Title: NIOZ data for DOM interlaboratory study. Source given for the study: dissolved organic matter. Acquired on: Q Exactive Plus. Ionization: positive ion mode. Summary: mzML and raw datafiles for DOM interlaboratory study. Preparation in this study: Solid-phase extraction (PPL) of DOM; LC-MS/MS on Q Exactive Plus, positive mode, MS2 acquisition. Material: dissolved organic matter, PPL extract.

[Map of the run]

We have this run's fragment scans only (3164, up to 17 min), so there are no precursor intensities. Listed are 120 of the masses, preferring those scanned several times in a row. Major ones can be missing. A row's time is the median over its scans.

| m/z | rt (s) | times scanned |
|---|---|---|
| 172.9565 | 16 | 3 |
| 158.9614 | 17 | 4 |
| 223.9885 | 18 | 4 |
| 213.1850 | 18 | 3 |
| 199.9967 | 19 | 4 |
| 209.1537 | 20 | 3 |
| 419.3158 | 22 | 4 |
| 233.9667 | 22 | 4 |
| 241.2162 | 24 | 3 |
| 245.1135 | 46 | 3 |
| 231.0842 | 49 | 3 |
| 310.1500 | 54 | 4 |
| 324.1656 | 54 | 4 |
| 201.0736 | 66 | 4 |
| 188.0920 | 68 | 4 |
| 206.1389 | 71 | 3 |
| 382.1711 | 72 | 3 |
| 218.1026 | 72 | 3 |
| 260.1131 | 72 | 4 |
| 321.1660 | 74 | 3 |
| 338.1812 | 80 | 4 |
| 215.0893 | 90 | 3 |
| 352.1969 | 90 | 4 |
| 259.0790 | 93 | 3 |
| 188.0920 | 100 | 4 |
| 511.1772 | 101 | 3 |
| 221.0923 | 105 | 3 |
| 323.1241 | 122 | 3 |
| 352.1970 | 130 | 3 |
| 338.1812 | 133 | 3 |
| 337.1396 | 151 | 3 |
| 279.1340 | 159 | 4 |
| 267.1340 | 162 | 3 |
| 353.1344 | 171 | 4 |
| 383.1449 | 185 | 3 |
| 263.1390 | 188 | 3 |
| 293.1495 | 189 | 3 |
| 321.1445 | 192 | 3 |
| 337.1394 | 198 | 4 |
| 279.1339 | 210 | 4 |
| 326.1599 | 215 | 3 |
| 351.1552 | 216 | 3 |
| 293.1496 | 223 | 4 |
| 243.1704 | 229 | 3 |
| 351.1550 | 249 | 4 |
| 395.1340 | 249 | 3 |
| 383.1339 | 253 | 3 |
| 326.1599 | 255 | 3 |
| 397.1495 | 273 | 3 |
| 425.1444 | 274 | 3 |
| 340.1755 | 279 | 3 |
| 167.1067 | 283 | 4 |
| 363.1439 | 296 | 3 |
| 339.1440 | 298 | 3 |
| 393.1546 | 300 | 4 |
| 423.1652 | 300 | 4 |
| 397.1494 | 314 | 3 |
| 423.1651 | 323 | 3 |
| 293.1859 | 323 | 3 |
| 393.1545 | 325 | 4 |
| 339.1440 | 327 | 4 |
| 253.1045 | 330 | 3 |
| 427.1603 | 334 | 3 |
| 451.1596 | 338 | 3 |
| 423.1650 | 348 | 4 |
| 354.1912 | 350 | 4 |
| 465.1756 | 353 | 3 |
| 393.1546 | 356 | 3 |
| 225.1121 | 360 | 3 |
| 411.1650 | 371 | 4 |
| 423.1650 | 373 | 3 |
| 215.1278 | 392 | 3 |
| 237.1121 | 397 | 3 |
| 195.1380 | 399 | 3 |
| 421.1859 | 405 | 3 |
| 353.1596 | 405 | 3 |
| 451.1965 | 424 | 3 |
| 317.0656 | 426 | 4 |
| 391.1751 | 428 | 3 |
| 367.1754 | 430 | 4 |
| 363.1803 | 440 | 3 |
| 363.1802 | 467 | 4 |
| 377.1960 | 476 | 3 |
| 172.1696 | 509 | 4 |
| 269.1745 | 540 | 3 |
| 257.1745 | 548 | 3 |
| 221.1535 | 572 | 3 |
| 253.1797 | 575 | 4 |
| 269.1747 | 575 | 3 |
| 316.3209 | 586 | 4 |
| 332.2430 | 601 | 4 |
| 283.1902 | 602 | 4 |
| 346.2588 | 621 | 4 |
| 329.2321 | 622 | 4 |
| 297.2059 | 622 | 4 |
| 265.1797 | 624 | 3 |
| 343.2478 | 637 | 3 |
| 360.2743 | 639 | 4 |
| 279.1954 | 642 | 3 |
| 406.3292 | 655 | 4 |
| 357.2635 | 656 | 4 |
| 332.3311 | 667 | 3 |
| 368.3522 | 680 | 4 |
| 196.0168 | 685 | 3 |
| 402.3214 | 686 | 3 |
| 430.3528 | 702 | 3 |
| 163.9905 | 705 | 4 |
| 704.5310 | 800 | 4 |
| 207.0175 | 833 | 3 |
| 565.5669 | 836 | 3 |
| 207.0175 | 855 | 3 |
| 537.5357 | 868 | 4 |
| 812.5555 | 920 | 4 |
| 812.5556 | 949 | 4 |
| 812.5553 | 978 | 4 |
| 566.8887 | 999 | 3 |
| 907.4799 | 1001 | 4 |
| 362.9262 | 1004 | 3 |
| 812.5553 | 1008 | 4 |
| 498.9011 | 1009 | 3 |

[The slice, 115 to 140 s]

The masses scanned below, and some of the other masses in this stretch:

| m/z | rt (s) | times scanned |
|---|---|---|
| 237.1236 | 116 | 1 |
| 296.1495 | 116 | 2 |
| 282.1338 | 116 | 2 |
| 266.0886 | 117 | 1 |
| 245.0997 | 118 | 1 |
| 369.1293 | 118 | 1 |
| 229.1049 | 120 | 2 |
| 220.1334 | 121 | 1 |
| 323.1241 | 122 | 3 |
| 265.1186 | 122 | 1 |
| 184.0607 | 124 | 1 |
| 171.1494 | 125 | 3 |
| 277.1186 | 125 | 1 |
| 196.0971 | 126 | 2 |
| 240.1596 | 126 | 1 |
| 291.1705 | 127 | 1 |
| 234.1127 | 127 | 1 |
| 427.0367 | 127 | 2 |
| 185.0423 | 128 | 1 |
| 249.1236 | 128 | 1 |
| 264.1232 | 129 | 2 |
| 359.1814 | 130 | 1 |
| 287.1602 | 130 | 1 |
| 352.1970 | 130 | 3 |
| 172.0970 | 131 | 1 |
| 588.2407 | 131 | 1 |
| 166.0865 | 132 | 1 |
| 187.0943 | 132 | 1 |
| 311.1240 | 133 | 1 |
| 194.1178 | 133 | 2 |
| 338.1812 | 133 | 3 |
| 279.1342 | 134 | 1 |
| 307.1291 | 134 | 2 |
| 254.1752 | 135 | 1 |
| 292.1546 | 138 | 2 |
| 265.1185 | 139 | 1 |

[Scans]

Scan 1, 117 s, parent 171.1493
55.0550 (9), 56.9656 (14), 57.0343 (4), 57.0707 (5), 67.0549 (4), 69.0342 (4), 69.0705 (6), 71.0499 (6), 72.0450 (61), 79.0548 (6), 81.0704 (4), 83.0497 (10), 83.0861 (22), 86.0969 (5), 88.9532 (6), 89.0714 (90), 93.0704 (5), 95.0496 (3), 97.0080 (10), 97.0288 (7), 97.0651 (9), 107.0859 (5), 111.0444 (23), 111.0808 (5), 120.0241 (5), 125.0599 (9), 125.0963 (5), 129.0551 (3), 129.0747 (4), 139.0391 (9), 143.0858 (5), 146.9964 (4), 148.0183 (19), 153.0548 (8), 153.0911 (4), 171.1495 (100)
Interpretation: Likely formula C9H18N2O ([M+H]+, ion C9H19N2O+). Estimated probability 0.90.
Peak formulas, by exact mass:
- 55.0550 = C4H7+
- 57.0343 = C3H5O+
- 57.0707 = C4H9+
- 69.0342 = C4H5O+
- 69.0705 = C5H9+
- 71.0499 = C4H7O+
- 72.0450 = C3H6NO+ (C6H13N lost)
- 79.0548 = C6H7+
- 81.0704 = C6H9+ (C3H10N2O lost)
- 83.0497 = C5H7O+ (C4H12N2 lost)
- 83.0861 = C6H11+ (C3H8N2O lost)
- 86.0969 = C5H12N+ (C4H7NO lost)
- 89.0714 = C3H9N2O+ (C6H10 lost)
- 93.0704 = C7H9+
- 97.0651 = C6H9O+ (C3H10N2 lost)
- 107.0859 = C8H11+
- 111.0808 = C7H11O+ (C2H8N2 lost)
- 125.0963 = C8H13O+ (CH6N2 lost)
- 171.1495 = C9H19N2O+ precursor

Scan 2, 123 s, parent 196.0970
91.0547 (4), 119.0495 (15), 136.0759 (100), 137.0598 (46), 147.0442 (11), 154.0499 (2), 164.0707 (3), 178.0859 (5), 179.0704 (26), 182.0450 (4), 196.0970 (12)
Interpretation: [M+H]+ of Tyrosine methyl ester (C10H13NO3); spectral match. O(C)C(=O)C(N)Cc1ccc(O)cc1.
Peak formulas, by exact mass:
- 91.0547 = C7H7+ benzyl/tropylium
- 119.0495 = C8H7O+ (C2H7NO2 lost)
- 136.0759 = C8H10NO+ tyrosine immonium
- 137.0598 = C8H9O2+ (C2H5NO lost)
- 147.0442 = C9H7O2+
- 179.0704 = C10H11O3+ (NH3 lost)
- 196.0970 = C10H14NO3+ precursor

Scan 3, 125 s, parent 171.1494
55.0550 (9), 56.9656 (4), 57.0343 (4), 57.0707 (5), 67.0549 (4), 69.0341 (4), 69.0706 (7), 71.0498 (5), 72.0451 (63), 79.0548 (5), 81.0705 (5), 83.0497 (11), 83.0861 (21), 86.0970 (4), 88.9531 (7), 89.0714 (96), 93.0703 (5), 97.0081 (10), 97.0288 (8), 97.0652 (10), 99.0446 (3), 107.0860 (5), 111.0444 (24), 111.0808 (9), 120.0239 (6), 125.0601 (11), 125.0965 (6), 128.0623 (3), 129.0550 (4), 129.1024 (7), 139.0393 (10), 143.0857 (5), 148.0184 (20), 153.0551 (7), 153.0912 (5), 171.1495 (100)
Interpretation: Likely formula C9H18N2O ([M+H]+, ion C9H19N2O+). Estimated probability 0.84.
Peak formulas, by exact mass:
- 55.0550 = C4H7+
- 57.0343 = C3H5O+
- 57.0707 = C4H9+
- 67.0549 = C5H7+
- 69.0341 = C4H5O+
- 69.0706 = C5H9+
- 71.0498 = C4H7O+
- 72.0451 = C3H6NO+ (C6H13N lost)
- 79.0548 = C6H7+
- 81.0705 = C6H9+ (C3H10N2O lost)
- 83.0497 = C5H7O+ (C4H12N2 lost)
- 83.0861 = C6H11+ (C3H8N2O lost)
- 86.0970 = C5H12N+ (C4H7NO lost)
- 89.0714 = C3H9N2O+ (C6H10 lost)
- 93.0703 = C7H9+
- 97.0652 = C6H9O+ (C3H10N2 lost)
- 107.0860 = C8H11+
- 111.0808 = C7H11O+ (C2H8N2 lost)
- 125.0965 = C8H13O+ (CH6N2 lost)
- 129.1024 = C6H13N2O+ (C3H6 lost)
- 171.1495 = C9H19N2O+ precursor

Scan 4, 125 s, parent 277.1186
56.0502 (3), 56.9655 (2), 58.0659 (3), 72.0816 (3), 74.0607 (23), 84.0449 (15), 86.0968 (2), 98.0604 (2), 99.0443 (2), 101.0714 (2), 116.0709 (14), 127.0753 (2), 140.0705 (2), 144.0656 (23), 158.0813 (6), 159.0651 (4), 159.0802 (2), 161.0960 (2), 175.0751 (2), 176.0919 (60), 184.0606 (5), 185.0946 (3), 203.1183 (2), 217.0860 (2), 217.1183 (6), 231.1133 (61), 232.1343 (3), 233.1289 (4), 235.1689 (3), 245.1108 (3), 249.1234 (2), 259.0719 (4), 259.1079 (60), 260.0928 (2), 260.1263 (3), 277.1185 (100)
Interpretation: Ion formula C14H17N2O4+; adduct and structure open. Estimated probability 0.99.
Peak formulas, by exact mass:
- 56.0502 = C3H6N+
- 58.0659 = C3H8N+
- 72.0816 = C4H10N+
- 74.0607 = C3H8NO+
- 84.0449 = C4H6NO+
- 116.0709 = C5H10NO2+
- 144.0656 = C6H10NO3+
- 158.0813 = C7H12NO3+
- 159.0651 = C7H11O4+
- 184.0606 = C8H10NO4+ (C6H7N lost)
- 231.1133 = C13H15N2O2+ (CH2O2 lost)
- 233.1289 = C13H17N2O2+ (CO2 lost)
- 259.1079 = C14H15N2O3+ (H2O lost)
- 277.1185 = C14H17N2O4+ precursor

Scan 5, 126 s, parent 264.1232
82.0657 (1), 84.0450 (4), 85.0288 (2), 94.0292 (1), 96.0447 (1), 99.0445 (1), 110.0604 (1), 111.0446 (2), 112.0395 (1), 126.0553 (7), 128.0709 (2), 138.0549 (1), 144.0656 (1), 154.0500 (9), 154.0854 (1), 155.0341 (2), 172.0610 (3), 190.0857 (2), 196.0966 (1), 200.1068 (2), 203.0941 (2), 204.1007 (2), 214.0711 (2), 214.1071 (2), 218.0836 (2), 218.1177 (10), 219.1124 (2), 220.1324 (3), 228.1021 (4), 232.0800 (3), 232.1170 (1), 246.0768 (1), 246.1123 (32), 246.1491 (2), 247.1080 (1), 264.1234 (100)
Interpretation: Ion formula C14H18NO4+; adduct and structure open. Estimated probability 1.00.
Peak formulas, by exact mass:
- 84.0450 = C4H6NO+
- 85.0288 = C4H5O2+
- 110.0604 = C6H8NO+
- 111.0446 = C6H7O2+
- 112.0395 = C5H6NO2+
- 126.0553 = C6H8NO2+
- 128.0709 = C6H10NO2+
- 144.0656 = C6H10NO3+
- 154.0500 = C7H8NO3+
- 155.0341 = C7H7O4+
- 172.0610 = C7H10NO4+ (C7H8 lost)
- 200.1068 = C13H14NO+ (CH2O2 + H2O lost)
- 214.1071 = C10H16NO4+ (C4H2 lost)
- 218.1177 = C13H16NO2+ (CH2O2 lost)
- 228.1021 = C14H14NO2+ (2 H2O lost)
- 246.1123 = C14H16NO3+ (H2O lost)
- 264.1234 = C14H18NO4+ precursor

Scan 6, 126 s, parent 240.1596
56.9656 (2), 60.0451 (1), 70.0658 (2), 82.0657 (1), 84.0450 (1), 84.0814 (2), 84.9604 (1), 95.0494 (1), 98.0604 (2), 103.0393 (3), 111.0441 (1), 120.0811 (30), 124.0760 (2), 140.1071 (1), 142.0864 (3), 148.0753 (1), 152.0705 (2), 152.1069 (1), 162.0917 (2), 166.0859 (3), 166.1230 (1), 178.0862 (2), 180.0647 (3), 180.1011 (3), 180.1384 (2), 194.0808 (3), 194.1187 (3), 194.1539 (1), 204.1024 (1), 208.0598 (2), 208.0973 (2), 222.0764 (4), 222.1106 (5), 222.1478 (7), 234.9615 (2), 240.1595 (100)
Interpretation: Ion formula C13H22NO3+; adduct and structure open. Estimated probability 0.99.
Peak formulas, by exact mass:
- 60.0451 = C2H6NO+
- 70.0658 = C4H8N+
- 82.0657 = C5H8N+
- 84.0450 = C4H6NO+
- 84.0814 = C5H10N+
- 95.0494 = C6H7O+
- 98.0604 = C5H8NO+
- 103.0393 = C4H7O3+
- 111.0441 = C6H7O2+
- 120.0811 = C8H10N+
- 124.0760 = C7H10NO+
- 140.1071 = C8H14NO+
- 142.0864 = C7H12NO2+ (C6H10O lost)
- 152.0705 = C8H10NO2+ (C5H12O lost)
- 152.1069 = C9H14NO+ (C4H8O2 lost)
- 162.0917 = C10H12NO+
- 166.0859 = C9H12NO2+ (C4H10O lost)
- 166.1230 = C10H16NO+ (C3H6O2 lost)
- 178.0862 = C10H12NO2+
- 180.1384 = C11H18NO+ (C2H4O2 lost)
- 194.1187 = C11H16NO2+ (C2H6O lost)
- 194.1539 = C12H20NO+ (CH2O2 lost)
- 240.1595 = C13H22NO3+ precursor

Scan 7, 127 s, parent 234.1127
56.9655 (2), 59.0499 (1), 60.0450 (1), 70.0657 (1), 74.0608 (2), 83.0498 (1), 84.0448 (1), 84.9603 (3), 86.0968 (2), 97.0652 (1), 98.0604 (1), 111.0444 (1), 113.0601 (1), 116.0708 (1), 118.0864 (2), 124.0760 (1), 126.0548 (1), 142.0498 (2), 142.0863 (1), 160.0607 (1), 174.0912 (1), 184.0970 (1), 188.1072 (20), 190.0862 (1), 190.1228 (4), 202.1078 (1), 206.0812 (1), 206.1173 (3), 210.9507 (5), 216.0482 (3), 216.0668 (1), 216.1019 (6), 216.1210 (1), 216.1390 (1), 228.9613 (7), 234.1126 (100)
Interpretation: Ion formula C13H16NO3+; adduct and structure open. Estimated probability 0.99.
Peak formulas, by exact mass:
- 59.0499 = C3H7O+
- 60.0450 = C2H6NO+
- 70.0657 = C4H8N+
- 74.0608 = C3H8NO+
- 83.0498 = C5H7O+
- 84.0448 = C4H6NO+
- 86.0968 = C5H12N+
- 97.0652 = C6H9O+
- 98.0604 = C5H8NO+
- 111.0444 = C6H7O2+
- 113.0601 = C6H9O2+
- 116.0708 = C5H10NO2+
- 118.0864 = C5H12NO2+
- 124.0760 = C7H10NO+
- 126.0548 = C6H8NO2+
- 142.0498 = C6H8NO3+ (C7H8 lost)
- 142.0863 = C7H12NO2+ (C6H4O lost)
- 174.0912 = C11H12NO+ (C2H4O2 lost)
- 184.0970 = C9H14NO3+ (C4H2 lost)
- 188.1072 = C12H14NO+ (CH2O2 lost)
- 190.0862 = C11H12NO2+ (C2H4O lost)
- 190.1228 = C12H16NO+ (CO2 lost)
- 206.0812 = C11H12NO3+ (C2H4 lost)
- 206.1173 = C12H16NO2+ (CO lost)
- 216.1019 = C13H14NO2+ (H2O lost)
- 234.1126 = C13H16NO3+ precursor

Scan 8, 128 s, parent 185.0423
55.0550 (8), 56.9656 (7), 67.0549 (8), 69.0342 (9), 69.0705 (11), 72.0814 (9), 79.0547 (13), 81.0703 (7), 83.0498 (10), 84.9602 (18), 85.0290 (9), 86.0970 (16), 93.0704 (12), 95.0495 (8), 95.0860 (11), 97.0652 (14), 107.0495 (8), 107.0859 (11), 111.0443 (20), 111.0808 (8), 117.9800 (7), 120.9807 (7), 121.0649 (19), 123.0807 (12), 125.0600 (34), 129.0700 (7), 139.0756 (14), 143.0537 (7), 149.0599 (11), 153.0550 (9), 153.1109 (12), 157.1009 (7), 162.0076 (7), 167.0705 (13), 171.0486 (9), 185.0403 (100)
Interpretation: By mass alone: 85.0290 C4H5O2+, 83.0498 C5H7O+. No confident formula. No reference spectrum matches.

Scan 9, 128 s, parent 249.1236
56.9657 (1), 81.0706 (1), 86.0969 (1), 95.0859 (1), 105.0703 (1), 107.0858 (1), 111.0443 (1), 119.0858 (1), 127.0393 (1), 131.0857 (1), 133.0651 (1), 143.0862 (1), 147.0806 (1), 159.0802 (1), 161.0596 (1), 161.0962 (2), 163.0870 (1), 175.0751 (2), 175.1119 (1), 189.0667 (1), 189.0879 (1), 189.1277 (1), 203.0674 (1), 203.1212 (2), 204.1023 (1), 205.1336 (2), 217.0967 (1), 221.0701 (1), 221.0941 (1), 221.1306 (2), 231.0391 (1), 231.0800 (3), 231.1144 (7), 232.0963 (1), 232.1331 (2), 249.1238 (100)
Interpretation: Ion formula C13H17N2O3+; adduct and structure open. Estimated probability 1.00.
Peak formulas, by exact mass:
- 81.0706 = C6H9+
- 86.0969 = C5H12N+
- 95.0859 = C7H11+
- 105.0703 = C8H9+
- 107.0858 = C8H11+
- 111.0443 = C6H7O2+
- 119.0858 = C9H11+
- 127.0393 = C6H7O3+
- 131.0857 = C10H11+
- 133.0651 = C9H9O+
- 143.0862 = C11H11+
- 147.0806 = C10H11O+
- 159.0802 = C11H11O+ (C2H6N2O2 lost)
- 161.0596 = C10H9O2+ (C3H8N2O lost)
- 161.0962 = C11H13O+ (C2H4N2O2 lost)
- 163.0870 = C9H11N2O+ (C4H6O2 lost)
- 175.0751 = C11H11O2+ (C2H6N2O lost)
- 175.1119 = C12H15O+ (CH2N2O2 lost)
- 189.0667 = C10H9N2O2+ (C3H8O lost)
- 204.1023 = C12H14NO2+ (CH3NO lost)
- 205.1336 = C12H17N2O+ (CO2 lost)
- 231.1144 = C13H15N2O2+ (H2O lost)
- 249.1238 = C13H17N2O3+ precursor

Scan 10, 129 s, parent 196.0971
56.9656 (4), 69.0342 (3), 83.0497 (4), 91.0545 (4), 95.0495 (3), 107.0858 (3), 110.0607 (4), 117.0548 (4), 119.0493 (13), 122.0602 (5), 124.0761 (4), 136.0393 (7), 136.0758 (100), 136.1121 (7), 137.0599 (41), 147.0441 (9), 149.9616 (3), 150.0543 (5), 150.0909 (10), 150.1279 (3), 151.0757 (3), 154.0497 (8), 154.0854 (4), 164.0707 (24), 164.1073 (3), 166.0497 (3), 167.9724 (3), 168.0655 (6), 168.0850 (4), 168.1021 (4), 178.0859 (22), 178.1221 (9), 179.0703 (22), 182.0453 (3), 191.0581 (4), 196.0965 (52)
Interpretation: Tentatively Tyrosine methyl ester, COC(=O)C(N)Cc1ccc(O)cc1 (C10H13NO3, [M+H]+). Estimated probability 0.52. Class: Carboxylic acids and derivatives.
Structure candidates for C10H13NO3 [M+H]+, most likely first:
- Tyrosine methyl ester, COC(=O)C(N)Cc1ccc(O)cc1, p=52%
- methyl 2-amino-3-(2-hydroxyphenyl)propanoate, COC(=O)C(N)Cc1ccccc1O, p=3%
- other, p=45%
Peak formulas, by exact mass:
- 119.0493 = C8H7O+ (C2H7NO2 lost)
- 122.0602 = C7H8NO+ (C3H6O2 lost)
- 124.0761 = C7H10NO+ (C3H4O2 lost)
- 136.0393 = C7H6NO2+ (C3H8O lost)
- 136.0758 = C8H10NO+ (C2H4O2 lost)
- 137.0599 = C8H9O2+ (C2H5NO lost)
- 147.0441 = C9H7O2+
- 150.0909 = C9H12NO+ (CH2O2 lost)
- 154.0497 = C7H8NO3+ (C3H6 lost)
- 164.0707 = C9H10NO2+ (CH4O lost)
- 168.0655 = C8H10NO3+ (C2H4 lost)
- 168.1021 = C9H14NO2+ (CO lost)
- 178.0859 = C10H12NO2+ (H2O lost)
- 179.0703 = C10H11O3+ (NH3 lost)
- 196.0965 = C10H14NO3+ precursor

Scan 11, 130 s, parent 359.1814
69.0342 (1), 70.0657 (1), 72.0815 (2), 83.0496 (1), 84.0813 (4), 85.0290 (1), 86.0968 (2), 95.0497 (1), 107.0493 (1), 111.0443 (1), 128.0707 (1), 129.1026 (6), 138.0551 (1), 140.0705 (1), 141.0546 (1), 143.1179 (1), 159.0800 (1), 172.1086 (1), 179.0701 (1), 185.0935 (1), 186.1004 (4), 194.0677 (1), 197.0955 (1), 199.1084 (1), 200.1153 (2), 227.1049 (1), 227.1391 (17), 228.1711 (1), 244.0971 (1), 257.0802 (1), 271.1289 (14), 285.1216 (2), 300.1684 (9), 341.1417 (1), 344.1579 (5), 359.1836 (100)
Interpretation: Best ion formula, uncertain: C16H27N2O7+. Estimated probability 0.65.
Peak formulas, by exact mass:
- 69.0342 = C4H5O+
- 70.0657 = C4H8N+
- 72.0815 = C4H10N+
- 83.0496 = C5H7O+
- 84.0813 = C5H10N+
- 85.0290 = C4H5O2+
- 86.0968 = C5H12N+
- 95.0497 = C6H7O+
- 107.0493 = C7H7O+
- 111.0443 = C6H7O2+
- 128.0707 = C6H10NO2+
- 129.1026 = C6H13N2O+
- 138.0551 = C7H8NO2+
- 140.0705 = C7H10NO2+
- 141.0546 = C7H9O3+
- 143.1179 = C7H15N2O+
- 159.0800 = C11H11O+
- 179.0701 = C10H11O3+
- 185.0935 = C8H13N2O3+
- 199.1084 = C9H15N2O3+
- 227.1391 = C11H19N2O3+
- 244.0971 = C14H14NO3+
- 271.1289 = C12H19N2O5+ (C4H8O2 lost)
- 285.1216 = C13H19NO6+•
- 300.1684 = C14H24N2O5+•
- 344.1579 = C15H24N2O7+•
- 359.1836 = C16H27N2O7+ precursor

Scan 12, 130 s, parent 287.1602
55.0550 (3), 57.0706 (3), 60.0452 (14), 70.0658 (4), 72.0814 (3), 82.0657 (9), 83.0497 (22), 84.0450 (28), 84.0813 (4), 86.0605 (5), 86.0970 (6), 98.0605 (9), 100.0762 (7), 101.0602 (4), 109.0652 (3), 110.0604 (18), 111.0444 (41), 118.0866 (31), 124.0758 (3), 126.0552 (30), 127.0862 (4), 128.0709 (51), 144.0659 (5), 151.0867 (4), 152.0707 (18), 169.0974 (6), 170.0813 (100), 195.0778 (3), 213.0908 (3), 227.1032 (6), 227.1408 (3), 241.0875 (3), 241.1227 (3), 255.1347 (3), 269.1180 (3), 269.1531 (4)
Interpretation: Ion formula C13H23N2O5+; adduct and structure open. Estimated probability 0.98.
Peak formulas, by exact mass:
- 60.0452 = C2H6NO+
- 70.0658 = C4H8N+
- 82.0657 = C5H8N+
- 83.0497 = C5H7O+
- 84.0450 = C4H6NO+
- 86.0605 = C4H8NO+
- 86.0970 = C5H12N+
- 98.0605 = C5H8NO+
- 100.0762 = C5H10NO+
- 101.0602 = C5H9O2+
- 110.0604 = C6H8NO+
- 111.0444 = C6H7O2+
- 118.0866 = C5H12NO2+
- 126.0552 = C6H8NO2+
- 127.0862 = C6H11N2O+
- 128.0709 = C6H10NO2+
- 144.0659 = C6H10NO3+
- 151.0867 = C8H11N2O+
- 152.0707 = C8H10NO2+
- 169.0974 = C8H13N2O2+
- 170.0813 = C8H12NO3+
- 227.1032 = C10H15N2O4+ (C3H8O lost)

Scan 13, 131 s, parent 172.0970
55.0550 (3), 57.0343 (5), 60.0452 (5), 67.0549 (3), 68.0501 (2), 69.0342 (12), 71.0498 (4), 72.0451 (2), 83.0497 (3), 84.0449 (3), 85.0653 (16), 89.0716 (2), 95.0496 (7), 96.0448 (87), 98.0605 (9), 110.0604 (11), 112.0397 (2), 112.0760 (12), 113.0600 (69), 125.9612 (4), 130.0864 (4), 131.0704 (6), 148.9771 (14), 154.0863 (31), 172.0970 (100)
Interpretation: Ion formula C8H14NO3+; adduct and structure open. Estimated probability 0.99.
Peak formulas, by exact mass:
- 57.0343 = C3H5O+
- 60.0452 = C2H6NO+
- 69.0342 = C4H5O+
- 71.0498 = C4H7O+
- 85.0653 = C5H9O+ (C3H5NO2 lost)
- 95.0496 = C6H7O+ (C2H7NO2 lost)
- 96.0448 = C5H6NO+ (C3H8O2 lost)
- 98.0605 = C5H8NO+ (C3H6O2 lost)
- 110.0604 = C6H8NO+ (C2H6O2 lost)
- 112.0760 = C6H10NO+ (C2H4O2 lost)
- 113.0600 = C6H9O2+ (C2H5NO lost)
- 130.0864 = C6H12NO2+ (C2H2O lost)
- 131.0704 = C6H11O3+ (C2H3N lost)
- 154.0863 = C8H12NO2+ (H2O lost)
- 172.0970 = C8H14NO3+ precursor

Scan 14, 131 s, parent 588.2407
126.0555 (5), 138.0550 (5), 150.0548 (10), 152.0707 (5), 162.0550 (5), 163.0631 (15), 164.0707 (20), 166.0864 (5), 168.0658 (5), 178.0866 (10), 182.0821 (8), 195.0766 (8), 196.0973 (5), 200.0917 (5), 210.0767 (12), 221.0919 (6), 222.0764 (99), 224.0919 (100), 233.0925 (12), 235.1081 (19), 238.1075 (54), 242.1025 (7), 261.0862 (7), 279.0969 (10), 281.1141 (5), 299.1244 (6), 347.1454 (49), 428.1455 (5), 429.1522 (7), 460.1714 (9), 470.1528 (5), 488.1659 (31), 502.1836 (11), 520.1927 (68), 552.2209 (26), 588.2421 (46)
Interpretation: Losses from the precursor: 2 H2O to 552.2209. By mass alone: 168.0658 C8H10NO3+, 138.0550 C7H8NO2+. No confident formula. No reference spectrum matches.

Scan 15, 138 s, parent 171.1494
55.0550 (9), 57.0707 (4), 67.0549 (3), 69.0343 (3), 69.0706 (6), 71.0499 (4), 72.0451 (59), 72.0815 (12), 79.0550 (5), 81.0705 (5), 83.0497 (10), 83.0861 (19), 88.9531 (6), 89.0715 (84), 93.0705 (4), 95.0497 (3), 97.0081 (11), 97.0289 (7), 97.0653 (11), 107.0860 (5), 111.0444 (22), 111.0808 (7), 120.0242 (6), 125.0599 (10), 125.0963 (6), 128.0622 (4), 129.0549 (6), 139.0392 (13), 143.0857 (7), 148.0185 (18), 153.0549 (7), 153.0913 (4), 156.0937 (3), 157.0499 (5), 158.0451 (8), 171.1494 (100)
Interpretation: Likely formula C9H18N2O ([M+H]+, ion C9H19N2O+). Estimated probability 0.87.
Peak formulas, by exact mass:
- 55.0550 = C4H7+
- 57.0707 = C4H9+
- 67.0549 = C5H7+
- 69.0343 = C4H5O+
- 69.0706 = C5H9+
- 71.0499 = C4H7O+
- 72.0451 = C3H6NO+ (C6H13N lost)
- 72.0815 = C4H10N+ (C5H9NO lost)
- 79.0550 = C6H7+
- 81.0705 = C6H9+ (C3H10N2O lost)
- 83.0497 = C5H7O+ (C4H12N2 lost)
- 83.0861 = C6H11+ (C3H8N2O lost)
- 89.0715 = C3H9N2O+ (C6H10 lost)
- 93.0705 = C7H9+
- 97.0653 = C6H9O+ (C3H10N2 lost)
- 107.0860 = C8H11+
- 111.0808 = C7H11O+ (C2H8N2 lost)
- 125.0963 = C8H13O+ (CH6N2 lost)
- 171.1494 = C9H19N2O+ precursor

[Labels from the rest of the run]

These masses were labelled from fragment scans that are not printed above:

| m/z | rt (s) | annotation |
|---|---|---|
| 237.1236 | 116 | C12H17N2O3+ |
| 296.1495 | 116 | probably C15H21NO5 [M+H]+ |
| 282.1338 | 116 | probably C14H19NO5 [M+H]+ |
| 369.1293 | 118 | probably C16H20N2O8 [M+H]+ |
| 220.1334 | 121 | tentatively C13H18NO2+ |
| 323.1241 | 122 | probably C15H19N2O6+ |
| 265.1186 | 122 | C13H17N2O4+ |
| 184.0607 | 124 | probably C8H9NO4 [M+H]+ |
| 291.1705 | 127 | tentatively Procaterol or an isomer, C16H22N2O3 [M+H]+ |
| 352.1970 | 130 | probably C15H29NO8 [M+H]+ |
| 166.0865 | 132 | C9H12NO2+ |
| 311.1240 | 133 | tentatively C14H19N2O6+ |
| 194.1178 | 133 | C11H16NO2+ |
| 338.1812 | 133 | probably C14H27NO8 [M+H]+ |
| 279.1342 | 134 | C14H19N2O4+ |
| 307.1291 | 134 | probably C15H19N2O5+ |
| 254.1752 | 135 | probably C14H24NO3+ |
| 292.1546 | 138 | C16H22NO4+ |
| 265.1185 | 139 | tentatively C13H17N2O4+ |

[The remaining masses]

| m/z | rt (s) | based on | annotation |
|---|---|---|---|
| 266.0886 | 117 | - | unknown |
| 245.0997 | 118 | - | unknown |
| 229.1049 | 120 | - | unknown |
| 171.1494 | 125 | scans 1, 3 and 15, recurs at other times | probably C9H18N2O [M+H]+ (perhaps background, or a peak's tail) |
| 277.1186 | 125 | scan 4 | C14H17N2O4+ |
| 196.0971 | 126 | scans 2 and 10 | putatively Tyrosine methyl ester, C10H13NO3 [M+H]+ |
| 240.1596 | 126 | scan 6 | C13H22NO3+ |
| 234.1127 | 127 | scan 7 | C13H16NO3+ |
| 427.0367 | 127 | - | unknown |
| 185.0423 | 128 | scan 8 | unknown |
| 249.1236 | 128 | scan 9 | C13H17N2O3+ |
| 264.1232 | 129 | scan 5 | C14H18NO4+ |
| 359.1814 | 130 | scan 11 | tentatively C16H27N2O7+ |
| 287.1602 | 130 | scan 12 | C13H23N2O5+ |
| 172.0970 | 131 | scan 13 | C8H14NO3+ |
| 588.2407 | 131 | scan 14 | unknown |
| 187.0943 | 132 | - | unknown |